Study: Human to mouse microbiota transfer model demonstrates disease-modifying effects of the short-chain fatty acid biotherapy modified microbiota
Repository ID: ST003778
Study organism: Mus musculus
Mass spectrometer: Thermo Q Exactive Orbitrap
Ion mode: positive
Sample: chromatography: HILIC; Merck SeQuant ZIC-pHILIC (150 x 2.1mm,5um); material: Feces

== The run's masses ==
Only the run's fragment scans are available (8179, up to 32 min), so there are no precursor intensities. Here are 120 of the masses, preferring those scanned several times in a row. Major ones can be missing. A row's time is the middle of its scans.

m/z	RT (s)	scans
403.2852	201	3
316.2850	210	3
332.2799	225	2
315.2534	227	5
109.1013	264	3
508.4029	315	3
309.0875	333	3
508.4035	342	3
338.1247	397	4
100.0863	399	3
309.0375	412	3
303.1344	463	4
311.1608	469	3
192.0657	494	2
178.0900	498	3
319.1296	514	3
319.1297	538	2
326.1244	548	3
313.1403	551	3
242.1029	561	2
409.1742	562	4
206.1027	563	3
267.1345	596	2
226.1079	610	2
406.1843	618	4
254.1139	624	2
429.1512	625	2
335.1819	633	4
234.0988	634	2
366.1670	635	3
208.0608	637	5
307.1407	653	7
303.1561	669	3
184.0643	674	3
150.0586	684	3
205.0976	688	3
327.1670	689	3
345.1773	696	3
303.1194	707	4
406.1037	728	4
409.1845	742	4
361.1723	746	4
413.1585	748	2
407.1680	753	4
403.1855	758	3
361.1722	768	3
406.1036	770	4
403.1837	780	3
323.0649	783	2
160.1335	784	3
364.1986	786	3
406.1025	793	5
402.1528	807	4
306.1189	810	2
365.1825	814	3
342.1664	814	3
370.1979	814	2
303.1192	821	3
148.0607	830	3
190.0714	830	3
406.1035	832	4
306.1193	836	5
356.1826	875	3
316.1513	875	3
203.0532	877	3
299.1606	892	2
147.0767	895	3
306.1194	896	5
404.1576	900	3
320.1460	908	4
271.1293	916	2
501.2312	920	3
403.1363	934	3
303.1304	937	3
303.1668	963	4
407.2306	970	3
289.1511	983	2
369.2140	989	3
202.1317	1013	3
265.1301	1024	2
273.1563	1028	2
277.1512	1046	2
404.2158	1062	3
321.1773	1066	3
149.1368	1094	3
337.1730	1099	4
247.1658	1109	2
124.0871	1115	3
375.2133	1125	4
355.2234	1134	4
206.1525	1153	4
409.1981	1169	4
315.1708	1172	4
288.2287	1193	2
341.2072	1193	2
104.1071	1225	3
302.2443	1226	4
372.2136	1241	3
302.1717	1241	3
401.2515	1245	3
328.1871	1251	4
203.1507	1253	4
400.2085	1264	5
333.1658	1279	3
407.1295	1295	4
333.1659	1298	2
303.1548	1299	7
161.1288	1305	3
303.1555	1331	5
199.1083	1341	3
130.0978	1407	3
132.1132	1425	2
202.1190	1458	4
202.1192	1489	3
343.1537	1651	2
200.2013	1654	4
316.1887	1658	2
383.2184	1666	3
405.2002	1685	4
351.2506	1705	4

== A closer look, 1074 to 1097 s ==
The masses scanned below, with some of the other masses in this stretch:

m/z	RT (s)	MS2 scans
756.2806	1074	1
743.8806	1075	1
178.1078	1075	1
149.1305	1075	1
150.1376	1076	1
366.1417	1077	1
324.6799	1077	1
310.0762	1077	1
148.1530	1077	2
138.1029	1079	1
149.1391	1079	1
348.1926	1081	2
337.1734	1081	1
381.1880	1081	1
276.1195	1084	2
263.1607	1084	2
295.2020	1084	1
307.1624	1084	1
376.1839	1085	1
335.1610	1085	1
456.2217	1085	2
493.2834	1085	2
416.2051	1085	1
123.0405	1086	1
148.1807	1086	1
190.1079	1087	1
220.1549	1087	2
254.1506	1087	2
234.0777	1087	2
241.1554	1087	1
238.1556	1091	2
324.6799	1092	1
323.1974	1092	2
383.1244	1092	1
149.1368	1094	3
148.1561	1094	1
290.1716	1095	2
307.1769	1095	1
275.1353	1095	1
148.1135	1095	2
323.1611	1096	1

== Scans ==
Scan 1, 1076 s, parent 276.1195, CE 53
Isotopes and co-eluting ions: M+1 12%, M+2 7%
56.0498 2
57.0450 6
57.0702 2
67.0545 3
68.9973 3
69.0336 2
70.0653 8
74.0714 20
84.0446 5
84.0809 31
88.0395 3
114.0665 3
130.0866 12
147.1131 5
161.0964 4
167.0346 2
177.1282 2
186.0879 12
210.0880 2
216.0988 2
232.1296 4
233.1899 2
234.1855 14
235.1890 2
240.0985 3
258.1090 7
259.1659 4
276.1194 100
Ion formula C10H18N3O6+; adduct and structure open. (p = 0.94).
Peak formulas, by exact mass: 276.1194: precursor; 258.1090: C10H16N3O5+ (loss of H2O); 240.0985: C10H14N3O4+ (loss of 2 H2O); 232.1296: C9H18N3O4+ (loss of CO2); 216.0988: C8H14N3O4+ (loss of C2H4O2); 210.0880: C9H12N3O3+; 186.0879: C7H12N3O3+ (loss of C3H6O3); 167.0346: C8H7O4+; 147.1131: C6H15N2O2+; 130.0866: C6H12NO2+; 114.0665: C4H8N3O+; 88.0395: C3H6NO2+; 84.0809: C5H10N+; 84.0446: C4H6NO+; 70.0653: C4H8N+; 69.0336: C4H5O+; 68.9973: C3HO2+; 67.0545: C5H7+; 57.0702: C4H9+; 57.0450: C2H5N2+; 56.0498: C3H6N+

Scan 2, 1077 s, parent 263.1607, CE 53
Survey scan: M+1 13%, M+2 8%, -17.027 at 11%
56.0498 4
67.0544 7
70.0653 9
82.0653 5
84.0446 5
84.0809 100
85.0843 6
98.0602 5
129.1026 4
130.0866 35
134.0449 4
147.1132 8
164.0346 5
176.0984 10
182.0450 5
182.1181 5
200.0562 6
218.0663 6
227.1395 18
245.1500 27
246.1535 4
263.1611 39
Ion C11H23N2O5+, likely [M+H]+ of C11H22N2O5; structure open. (p = 0.95).
Peak formulas, by exact mass: 263.1611: precursor; 245.1500: C11H21N2O4+ (loss of H2O); 227.1395: C11H19N2O3+ (loss of 2 H2O); 182.1181: C10H16NO2+; 147.1132: C6H15N2O2+; 134.0449: C4H8NO4+; 130.0866: C6H12NO2+; 129.1026: C6H13N2O+; 98.0602: C5H8NO+; 84.0809: C5H10N+; 84.0446: C4H6NO+; 82.0653: C5H8N+; 70.0653: C4H8N+; 67.0544: C5H7+; 56.0498: C3H6N+

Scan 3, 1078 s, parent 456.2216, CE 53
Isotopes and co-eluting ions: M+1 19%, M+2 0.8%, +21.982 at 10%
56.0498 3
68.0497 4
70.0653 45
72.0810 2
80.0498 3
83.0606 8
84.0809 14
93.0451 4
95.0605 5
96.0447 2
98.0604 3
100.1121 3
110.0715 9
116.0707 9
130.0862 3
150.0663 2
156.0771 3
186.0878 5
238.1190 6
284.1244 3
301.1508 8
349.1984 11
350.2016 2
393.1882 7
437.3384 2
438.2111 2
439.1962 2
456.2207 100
By mass alone: 156.0771 C6H10N3O2+, 130.0862 C6H12NO2+, 116.0707 C5H10NO2+, 110.0715 C5H8N3+, 100.1121 C6H14N+, 98.0604 C5H8NO+, 95.0605 C5H7N2+, 93.0451 C5H5N2+, 84.0809 C5H10N+, 83.0606 C4H7N2+, 80.0498 C5H6N+, 70.0653 C4H8N+, 68.0497 C4H6N+, 56.0498 C3H6N+. Often a marker: 110.0715 (histidine immonium), 84.0809 (lysine or pipecolate immonium), 70.0653 (proline immonium); isomers are possible. Formula candidates: C18H30N7O7+ 0.27.

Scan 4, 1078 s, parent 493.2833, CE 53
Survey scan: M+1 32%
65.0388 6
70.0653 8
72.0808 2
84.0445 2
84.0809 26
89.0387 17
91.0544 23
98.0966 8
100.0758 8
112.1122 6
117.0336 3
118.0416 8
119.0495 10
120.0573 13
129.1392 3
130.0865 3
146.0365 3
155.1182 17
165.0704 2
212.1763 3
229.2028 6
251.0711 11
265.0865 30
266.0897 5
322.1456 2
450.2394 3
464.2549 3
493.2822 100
Ion C28H37N4O4+, likely [M+H]+ of C28H36N4O4; structure open. (p = 0.94).
Peak formulas, by exact mass: 493.2822: precursor; 464.2549: C27H34N3O4+ (loss of CH3N); 450.2394: C26H32N3O4+ (loss of C2H5N); 265.0865: C17H13O3+; 251.0711: C16H11O3+; 229.2028: C11H25N4O+; 212.1763: C11H22N3O+; 165.0704: C13H9+; 155.1182: C8H15N2O+; 130.0865: C6H12NO2+; 129.1392: C7H17N2+; 120.0573: C8H8O+•; 119.0495: C8H7O+; 118.0416: C8H6O+•; 117.0336: C8H5O+; 112.1122: C7H14N+; 100.0758: C5H10NO+; 98.0966: C6H12N+; 91.0544: C7H7+; 89.0387: C7H5+; 84.0809: C5H10N+; 84.0445: C4H6NO+; 72.0808: C4H10N+; 70.0653: C4H8N+; 65.0388: C5H5+
Structure candidates for C28H36N4O4 [M+H]+, most likely first: O=C1C2c3cc(ccc3OC2c2ccc(O)cc2)C2CC(O)=NCCCN1CCCCNCCCN2 (10%); O=C1CC2NCCCNCCCCN(CCCN1)C(=O)C=Cc1ccc(O)c(c1)Oc1ccc2cc1 (4%); something else (86%)

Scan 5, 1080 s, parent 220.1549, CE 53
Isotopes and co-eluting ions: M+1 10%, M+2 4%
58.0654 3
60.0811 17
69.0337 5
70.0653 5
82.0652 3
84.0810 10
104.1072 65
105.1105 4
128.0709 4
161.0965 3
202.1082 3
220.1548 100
Ion C10H22NO4+, likely [M]+ of C10H22NO4; structure open. (p = 0.82).
Peak formulas, by exact mass: 220.1548: precursor; 104.1072: C5H14NO+; 84.0810: C5H10N+; 82.0652: C5H8N+; 70.0653: C4H8N+; 69.0337: C4H5O+; 60.0811: C3H10N+; 58.0654: C3H8N+

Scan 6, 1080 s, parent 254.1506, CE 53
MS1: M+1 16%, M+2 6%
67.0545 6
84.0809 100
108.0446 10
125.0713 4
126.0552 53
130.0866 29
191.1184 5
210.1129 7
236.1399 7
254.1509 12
Ion C12H20N3O3+, likely [M+H]+ of C12H19N3O3; structure open. (p = 0.95). Class: Carboxylic acids and derivatives.
Peak formulas, by exact mass: 254.1509: precursor; 236.1399: C12H18N3O2+ (loss of H2O); 210.1129: C11H16NO3+ (loss of CH4N2); 191.1184: C11H15N2O+ (loss of CH5NO2); 130.0866: C6H12NO2+; 126.0552: C6H8NO2+; 125.0713: C6H9N2O+; 108.0446: C6H6NO+; 84.0809: C5H10N+; 67.0545: C5H7+

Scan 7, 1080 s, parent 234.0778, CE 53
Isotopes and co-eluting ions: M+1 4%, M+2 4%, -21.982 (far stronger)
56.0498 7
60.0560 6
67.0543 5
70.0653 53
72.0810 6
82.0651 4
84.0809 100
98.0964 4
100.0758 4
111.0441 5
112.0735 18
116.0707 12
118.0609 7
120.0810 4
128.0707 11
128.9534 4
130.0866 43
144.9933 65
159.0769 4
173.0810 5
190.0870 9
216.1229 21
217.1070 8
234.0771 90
Tentative composition C7H17NNaO4S+. The call may need more than this one scan. (p = 0.82).
Peak formulas, by exact mass: 234.0771: precursor; 144.9933: C3H6NaO3S+ (loss of C4H11NO); 130.0866: C6H12NO2+; 128.0707: C6H10NO2+; 116.0707: C5H10NO2+; 112.0735: C4H11NNaO+; 111.0441: C6H7O2+; 100.0758: C5H10NO+; 98.0964: C6H12N+; 84.0809: C5H10N+; 82.0651: C5H8N+; 72.0810: C4H10N+; 70.0653: C4H8N+; 67.0543: C5H7+; 56.0498: C3H6N+
Structure candidates for C7H17NO4S [M+Na]+, most likely first: C[N+](C)(CCO)CCCS(=O)(=O)[O-] (32%); something else (68%)

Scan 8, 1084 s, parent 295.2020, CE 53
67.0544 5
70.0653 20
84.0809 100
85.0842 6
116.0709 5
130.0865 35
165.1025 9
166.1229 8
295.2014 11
Ion C16H27N2O3+, likely [M+H]+ of C16H26N2O3; structure open. (p = 0.72) The spectrum may be mixed.
Peak formulas, by exact mass: 295.2014: precursor; 166.1229: C10H16NO+; 165.1025: C9H13N2O+; 130.0865: C6H12NO2+; 116.0709: C5H10NO2+; 84.0809: C5H10N+; 70.0653: C4H8N+; 67.0544: C5H7+

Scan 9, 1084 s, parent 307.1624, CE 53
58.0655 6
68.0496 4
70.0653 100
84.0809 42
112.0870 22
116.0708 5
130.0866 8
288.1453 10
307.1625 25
Tentative composition C11H23N4O6+. (p = 0.77) The spectrum may be mixed.
Peak formulas, by exact mass: 307.1625: precursor; 130.0866: C6H12NO2+; 116.0708: C5H10NO2+; 112.0870: C5H10N3+; 84.0809: C5H10N+; 70.0653: C4H8N+; 68.0496: C4H6N+; 58.0655: C3H8N+

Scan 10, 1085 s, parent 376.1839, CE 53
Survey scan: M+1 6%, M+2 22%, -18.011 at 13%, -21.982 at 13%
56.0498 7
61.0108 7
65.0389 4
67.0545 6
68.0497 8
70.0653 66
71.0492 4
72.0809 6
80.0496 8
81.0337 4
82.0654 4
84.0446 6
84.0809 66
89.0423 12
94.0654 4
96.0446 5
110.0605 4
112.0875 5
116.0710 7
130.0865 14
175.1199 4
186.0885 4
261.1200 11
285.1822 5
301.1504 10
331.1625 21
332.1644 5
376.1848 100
Losses from the precursor: CH3NO to 331.1625. By mass alone: 130.0865 C6H12NO2+, 116.0710 C5H10NO2+, 112.0875 C5H10N3+, 110.0605 C6H8NO+, 96.0446 C5H6NO+, 94.0654 C6H8N+, 84.0809 C5H10N+, 84.0446 C4H6NO+, 82.0654 C5H8N+, 81.0337 C5H5O+, 80.0496 C5H6N+, 72.0809 C4H10N+, 71.0492 C4H7O+, 70.0653 C4H8N+, 68.0497 C4H6N+, 67.0545 C5H7+, 65.0389 C5H5+, 56.0498 C3H6N+. Often a marker: 84.0809 (lysine or pipecolate immonium), 70.0653 (proline immonium); isomers are possible. Formula candidates: C14H26N5O7+ 0.16.

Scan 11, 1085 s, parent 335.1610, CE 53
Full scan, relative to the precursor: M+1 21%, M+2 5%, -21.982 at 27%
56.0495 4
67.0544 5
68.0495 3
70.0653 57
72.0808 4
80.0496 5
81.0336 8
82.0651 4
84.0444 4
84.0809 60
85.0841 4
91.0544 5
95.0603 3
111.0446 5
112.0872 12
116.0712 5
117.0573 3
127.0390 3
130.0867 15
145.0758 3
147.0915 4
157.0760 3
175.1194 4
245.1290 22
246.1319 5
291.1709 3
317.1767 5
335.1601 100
By mass alone: 147.0915 C9H11N2+, 145.0758 C9H9N2+, 130.0867 C6H12NO2+, 127.0390 C6H7O3+, 116.0712 C5H10NO2+, 112.0872 C5H10N3+, 111.0446 C6H7O2+, 95.0603 C5H7N2+, 91.0544 C7H7+, 84.0809 C5H10N+, 84.0444 C4H6NO+, 82.0651 C5H8N+, 81.0336 C5H5O+, 80.0496 C5H6N+, 72.0808 C4H10N+, 70.0653 C4H8N+, 68.0495 C4H6N+, 67.0544 C5H7+, 56.0495 C3H6N+. Often a marker: 84.0809 (lysine or pipecolate immonium), 70.0653 (proline immonium); isomers are possible. Formula candidates: C17H23N2O5+ 0.44.

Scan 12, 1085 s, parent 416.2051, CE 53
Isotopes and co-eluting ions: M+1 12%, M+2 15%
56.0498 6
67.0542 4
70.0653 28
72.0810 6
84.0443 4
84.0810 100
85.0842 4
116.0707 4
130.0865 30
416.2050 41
By mass alone: 130.0865 C6H12NO2+, 84.0810 C5H10N+, 72.0810 C4H10N+, 70.0653 C4H8N+, 56.0498 C3H6N+. Often a marker: 84.0810 (lysine or pipecolate immonium), 70.0653 (proline immonium); isomers are possible.

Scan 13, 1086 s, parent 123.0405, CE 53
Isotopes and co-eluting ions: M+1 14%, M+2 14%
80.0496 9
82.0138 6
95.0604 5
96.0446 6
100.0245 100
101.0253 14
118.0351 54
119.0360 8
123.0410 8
Reads as magnesium adduct ion (MgC4H7N2O+). (p = 0.90)

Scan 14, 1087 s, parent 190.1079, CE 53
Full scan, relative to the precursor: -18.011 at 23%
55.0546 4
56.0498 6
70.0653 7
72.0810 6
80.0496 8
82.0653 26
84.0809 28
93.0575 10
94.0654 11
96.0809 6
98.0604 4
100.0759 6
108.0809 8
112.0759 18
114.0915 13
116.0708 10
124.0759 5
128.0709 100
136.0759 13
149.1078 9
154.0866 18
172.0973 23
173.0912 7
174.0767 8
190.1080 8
Ion formula C8H16NO4+; adduct and structure open. (p = 1.00).
Peak formulas, by exact mass: 190.1080: precursor; 174.0767: C7H12NO4+ (loss of CH4); 172.0973: C8H14NO3+ (loss of H2O); 154.0866: C8H12NO2+ (loss of 2 H2O); 136.0759: C8H10NO+ (loss of 3 H2O); 128.0709: C6H10NO2+ (loss of C2H6O2); 124.0759: C7H10NO+; 116.0708: C5H10NO2+ (loss of C3H6O2); 114.0915: C6H12NO+ (loss of C2H4O3); 112.0759: C6H10NO+ (loss of C2H6O3); 108.0809: C7H10N+; 100.0759: C5H10NO+ (loss of C3H6O3); 98.0604: C5H8NO+ (loss of C3H8O3); 96.0809: C6H10N+ (loss of C2H6O4); 94.0654: C6H8N+; 93.0575: C6H7N+•; 84.0809: C5H10N+; 82.0653: C5H8N+; 80.0496: C5H6N+; 72.0810: C4H10N+; 70.0653: C4H8N+; 56.0498: C3H6N+; 55.0546: C4H7+

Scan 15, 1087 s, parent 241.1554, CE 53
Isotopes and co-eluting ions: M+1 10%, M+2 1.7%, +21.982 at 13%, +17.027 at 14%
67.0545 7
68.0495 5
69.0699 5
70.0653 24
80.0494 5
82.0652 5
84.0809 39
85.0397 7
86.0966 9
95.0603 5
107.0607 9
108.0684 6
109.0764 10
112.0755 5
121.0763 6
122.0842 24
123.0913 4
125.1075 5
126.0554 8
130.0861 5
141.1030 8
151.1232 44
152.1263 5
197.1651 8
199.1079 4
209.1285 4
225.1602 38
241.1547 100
Tentative composition C12H21N2O3+. The call may need more than this one scan. (p = 0.66).
Peak formulas, by exact mass: 241.1547: precursor; 209.1285: C11H17N2O2+ (loss of CH4O); 199.1079: C9H15N2O3+ (loss of C3H6); 197.1651: C11H21N2O+ (loss of CO2); 151.1232: C9H15N2+ (loss of C3H6O3); 141.1030: C7H13N2O+; 130.0861: C6H12NO2+; 126.0554: C6H8NO2+; 125.1075: C7H13N2+; 123.0913: C7H11N2+; 122.0842: C7H10N2+•; 121.0763: C7H9N2+; 112.0755: C6H10NO+; 109.0764: C6H9N2+; 108.0684: C6H8N2+•; 107.0607: C6H7N2+; 95.0603: C5H7N2+; 86.0966: C5H12N+; 85.0397: C3H5N2O+; 84.0809: C5H10N+; 82.0652: C5H8N+; 80.0494: C5H6N+; 70.0653: C4H8N+; 69.0699: C5H9+; 68.0495: C4H6N+; 67.0545: C5H7+

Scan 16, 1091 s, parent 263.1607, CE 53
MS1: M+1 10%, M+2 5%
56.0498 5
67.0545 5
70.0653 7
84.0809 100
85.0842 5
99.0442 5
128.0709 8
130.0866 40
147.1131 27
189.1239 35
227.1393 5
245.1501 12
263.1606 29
Ion C11H23N2O5+, likely [M+H]+ of C11H22N2O5; structure open. (p = 0.96). Class: Carboxylic acids and derivatives.
Peak formulas, by exact mass: 263.1606: precursor; 245.1501: C11H21N2O4+ (loss of H2O); 227.1393: C11H19N2O3+ (loss of 2 H2O); 189.1239: C8H17N2O3+ (loss of C3H6O2); 147.1131: C6H15N2O2+; 130.0866: C6H12NO2+; 128.0709: C6H10NO2+; 99.0442: C5H7O2+; 84.0809: C5H10N+; 70.0653: C4H8N+; 67.0545: C5H7+; 56.0498: C3H6N+

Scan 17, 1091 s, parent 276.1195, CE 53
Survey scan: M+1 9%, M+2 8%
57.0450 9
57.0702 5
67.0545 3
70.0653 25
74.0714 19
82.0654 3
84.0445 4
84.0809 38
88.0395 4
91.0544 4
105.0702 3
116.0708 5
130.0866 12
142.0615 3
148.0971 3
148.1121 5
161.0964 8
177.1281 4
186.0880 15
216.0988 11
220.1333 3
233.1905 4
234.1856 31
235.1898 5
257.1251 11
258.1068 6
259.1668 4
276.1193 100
Losses from the precursor: C2H4O2 to 216.0988. By mass alone: 148.1121 C10H14N+, 148.0971 C6H14NO3+, 142.0615 C5H8N3O2+, 130.0866 C6H12NO2+, 116.0708 C5H10NO2+, 105.0702 C8H9+, 91.0544 C7H7+, 88.0395 C3H6NO2+, 84.0809 C5H10N+, 84.0445 C4H6NO+, 82.0654 C5H8N+, 74.0714 C2H8N3+, 70.0653 C4H8N+, 67.0545 C5H7+, 57.0702 C4H9+, 57.0450 C2H5N2+. Often a marker: 84.0809 (lysine or pipecolate immonium), 70.0653 (proline immonium); isomers are possible.

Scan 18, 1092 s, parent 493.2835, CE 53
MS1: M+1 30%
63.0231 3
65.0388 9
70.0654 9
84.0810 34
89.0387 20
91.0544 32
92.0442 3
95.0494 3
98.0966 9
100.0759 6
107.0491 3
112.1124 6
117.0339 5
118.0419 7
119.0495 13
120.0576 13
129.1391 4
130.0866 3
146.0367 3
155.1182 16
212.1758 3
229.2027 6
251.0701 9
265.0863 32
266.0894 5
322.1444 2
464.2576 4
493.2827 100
Ion C28H37N4O4+, likely [M+H]+ of C28H36N4O4; structure open. (p = 0.95).
Peak formulas, by exact mass: 493.2827: precursor; 322.1444: C20H20NO3+; 265.0863: C17H13O3+; 251.0701: C16H11O3+; 229.2027: C11H25N4O+; 212.1758: C11H22N3O+; 155.1182: C8H15N2O+; 146.0367: C9H6O2+•; 130.0866: C6H12NO2+; 129.1391: C7H17N2+; 120.0576: C8H8O+•; 119.0495: C8H7O+; 118.0419: C8H6O+•; 117.0339: C8H5O+; 112.1124: C7H14N+; 107.0491: C7H7O+; 100.0759: C5H10NO+; 98.0966: C6H12N+; 95.0494: C6H7O+; 91.0544: C7H7+; 89.0387: C7H5+; 84.0810: C5H10N+; 70.0654: C4H8N+; 65.0388: C5H5+; 63.0231: C5H3+
Structure candidates for C28H36N4O4 [M+H]+, most likely first: O=C1C2c3cc(ccc3OC2c2ccc(O)cc2)C2CC(O)=NCCCN1CCCCNCCCN2 (10%); O=C1CC2NCCCNCCCCN(CCCN1)C(=O)C=Cc1ccc(O)c(c1)Oc1ccc2cc1 (4%); something else (86%)

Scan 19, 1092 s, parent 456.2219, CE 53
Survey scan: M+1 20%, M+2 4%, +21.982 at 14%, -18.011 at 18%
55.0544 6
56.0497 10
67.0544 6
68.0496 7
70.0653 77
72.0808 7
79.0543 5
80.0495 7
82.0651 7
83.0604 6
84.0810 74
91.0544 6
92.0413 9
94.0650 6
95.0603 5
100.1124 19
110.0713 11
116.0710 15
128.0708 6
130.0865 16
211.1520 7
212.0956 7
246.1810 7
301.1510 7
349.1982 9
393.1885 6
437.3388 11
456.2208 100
By mass alone: 130.0865 C6H12NO2+, 128.0708 C6H10NO2+, 116.0710 C5H10NO2+, 110.0713 C5H8N3+, 100.1124 C6H14N+, 95.0603 C5H7N2+, 94.0650 C6H8N+, 91.0544 C7H7+, 84.0810 C5H10N+, 83.0604 C4H7N2+, 82.0651 C5H8N+, 80.0495 C5H6N+, 79.0543 C6H7+, 72.0808 C4H10N+, 70.0653 C4H8N+, 68.0496 C4H6N+, 67.0544 C5H7+, 56.0497 C3H6N+, 55.0544 C4H7+. Often a marker: 84.0810 (lysine or pipecolate immonium), 70.0653 (proline immonium); isomers are possible.

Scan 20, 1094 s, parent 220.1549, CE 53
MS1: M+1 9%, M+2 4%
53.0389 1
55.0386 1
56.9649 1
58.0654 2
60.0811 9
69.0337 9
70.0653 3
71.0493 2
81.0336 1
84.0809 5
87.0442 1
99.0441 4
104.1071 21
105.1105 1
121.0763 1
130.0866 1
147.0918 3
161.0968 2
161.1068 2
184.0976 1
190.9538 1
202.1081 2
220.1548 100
Ion C10H22NO4+, likely [M]+ of C10H22NO4; structure open. (p = 0.83).
Peak formulas, by exact mass: 220.1548: precursor; 130.0866: C6H12NO2+ (loss of C4H10O2); 104.1071: C5H14NO+; 99.0441: C5H7O2+; 87.0442: C4H7O2+; 84.0809: C5H10N+; 81.0336: C5H5O+; 71.0493: C4H7O+; 70.0653: C4H8N+; 69.0337: C4H5O+; 60.0811: C3H10N+; 58.0654: C3H8N+; 53.0389: C4H5+

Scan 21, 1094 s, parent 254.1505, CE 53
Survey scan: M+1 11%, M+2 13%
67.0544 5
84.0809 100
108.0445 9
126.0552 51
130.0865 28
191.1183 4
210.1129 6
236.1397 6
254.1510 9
Ion C12H20N3O3+, likely [M+H]+ of C12H19N3O3; structure open. (p = 0.95). Class: Carboxylic acids and derivatives.
Peak formulas, by exact mass: 254.1510: precursor; 236.1397: C12H18N3O2+ (loss of H2O); 210.1129: C11H16NO3+ (loss of CH4N2); 191.1183: C11H15N2O+ (loss of CH5NO2); 130.0865: C6H12NO2+; 126.0552: C6H8NO2+; 108.0445: C6H6NO+; 84.0809: C5H10N+; 67.0544: C5H7+

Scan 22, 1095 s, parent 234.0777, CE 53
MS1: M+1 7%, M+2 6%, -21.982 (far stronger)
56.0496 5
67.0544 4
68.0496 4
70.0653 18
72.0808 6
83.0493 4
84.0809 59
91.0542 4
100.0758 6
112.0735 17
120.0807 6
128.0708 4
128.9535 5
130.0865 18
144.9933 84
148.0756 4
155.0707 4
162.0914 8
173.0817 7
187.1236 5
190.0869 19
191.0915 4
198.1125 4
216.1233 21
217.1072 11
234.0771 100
Tentative composition C7H17NNaO4S+. The call may need more than this one scan. (p = 0.82).
Peak formulas, by exact mass: 234.0771: precursor; 144.9933: C3H6NaO3S+ (loss of C4H11NO); 130.0865: C6H12NO2+; 128.0708: C6H10NO2+; 112.0735: C4H11NNaO+; 100.0758: C5H10NO+; 91.0542: C7H7+; 84.0809: C5H10N+; 83.0493: C5H7O+; 72.0808: C4H10N+; 70.0653: C4H8N+; 68.0496: C4H6N+; 67.0544: C5H7+; 56.0496: C3H6N+
Structure candidates for C7H17NO4S [M+Na]+, most likely first: C[N+](C)(CCO)CCCS(=O)(=O)[O-] (32%); something else (68%)

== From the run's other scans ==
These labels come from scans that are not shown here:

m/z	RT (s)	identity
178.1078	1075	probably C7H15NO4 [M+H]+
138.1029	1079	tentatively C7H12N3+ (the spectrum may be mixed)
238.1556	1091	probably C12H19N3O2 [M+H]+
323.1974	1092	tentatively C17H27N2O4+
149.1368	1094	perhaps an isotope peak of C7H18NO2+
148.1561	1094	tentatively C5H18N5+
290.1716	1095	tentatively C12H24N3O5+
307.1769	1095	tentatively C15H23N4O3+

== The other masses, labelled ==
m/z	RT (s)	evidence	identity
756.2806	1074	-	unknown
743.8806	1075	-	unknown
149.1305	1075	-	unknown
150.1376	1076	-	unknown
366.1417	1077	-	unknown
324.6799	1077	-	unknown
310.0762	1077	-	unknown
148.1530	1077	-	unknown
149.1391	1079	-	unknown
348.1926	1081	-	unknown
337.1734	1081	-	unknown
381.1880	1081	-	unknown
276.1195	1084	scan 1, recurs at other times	C10H18N3O6+ (perhaps background, or a peak's tail)
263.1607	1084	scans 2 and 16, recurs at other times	probably C11H22N2O5 [M+H]+ (perhaps background, or a peak's tail)
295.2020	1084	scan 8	probably C16H26N2O3 [M+H]+ (the spectrum may be mixed)
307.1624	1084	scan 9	tentatively C11H23N4O6+ (the spectrum may be mixed)
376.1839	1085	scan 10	unknown
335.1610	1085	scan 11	unknown
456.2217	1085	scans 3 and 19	unknown
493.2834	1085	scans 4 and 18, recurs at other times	probably C28H36N4O4 [M+H]+ (perhaps background, or a peak's tail)
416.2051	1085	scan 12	unknown
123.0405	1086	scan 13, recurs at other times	probably a magnesium adduct ion (perhaps background, or a peak's tail)
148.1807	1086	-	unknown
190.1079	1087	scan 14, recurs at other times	C8H16NO4+ (perhaps background, or a peak's tail)
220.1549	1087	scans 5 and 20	probably C10H22NO4 [M]+
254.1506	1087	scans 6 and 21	probably C12H19N3O3 [M+H]+
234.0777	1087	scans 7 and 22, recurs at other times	tentatively C7H17NNaO4S+ (perhaps background, or a peak's tail)
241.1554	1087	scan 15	tentatively C12H21N2O3+
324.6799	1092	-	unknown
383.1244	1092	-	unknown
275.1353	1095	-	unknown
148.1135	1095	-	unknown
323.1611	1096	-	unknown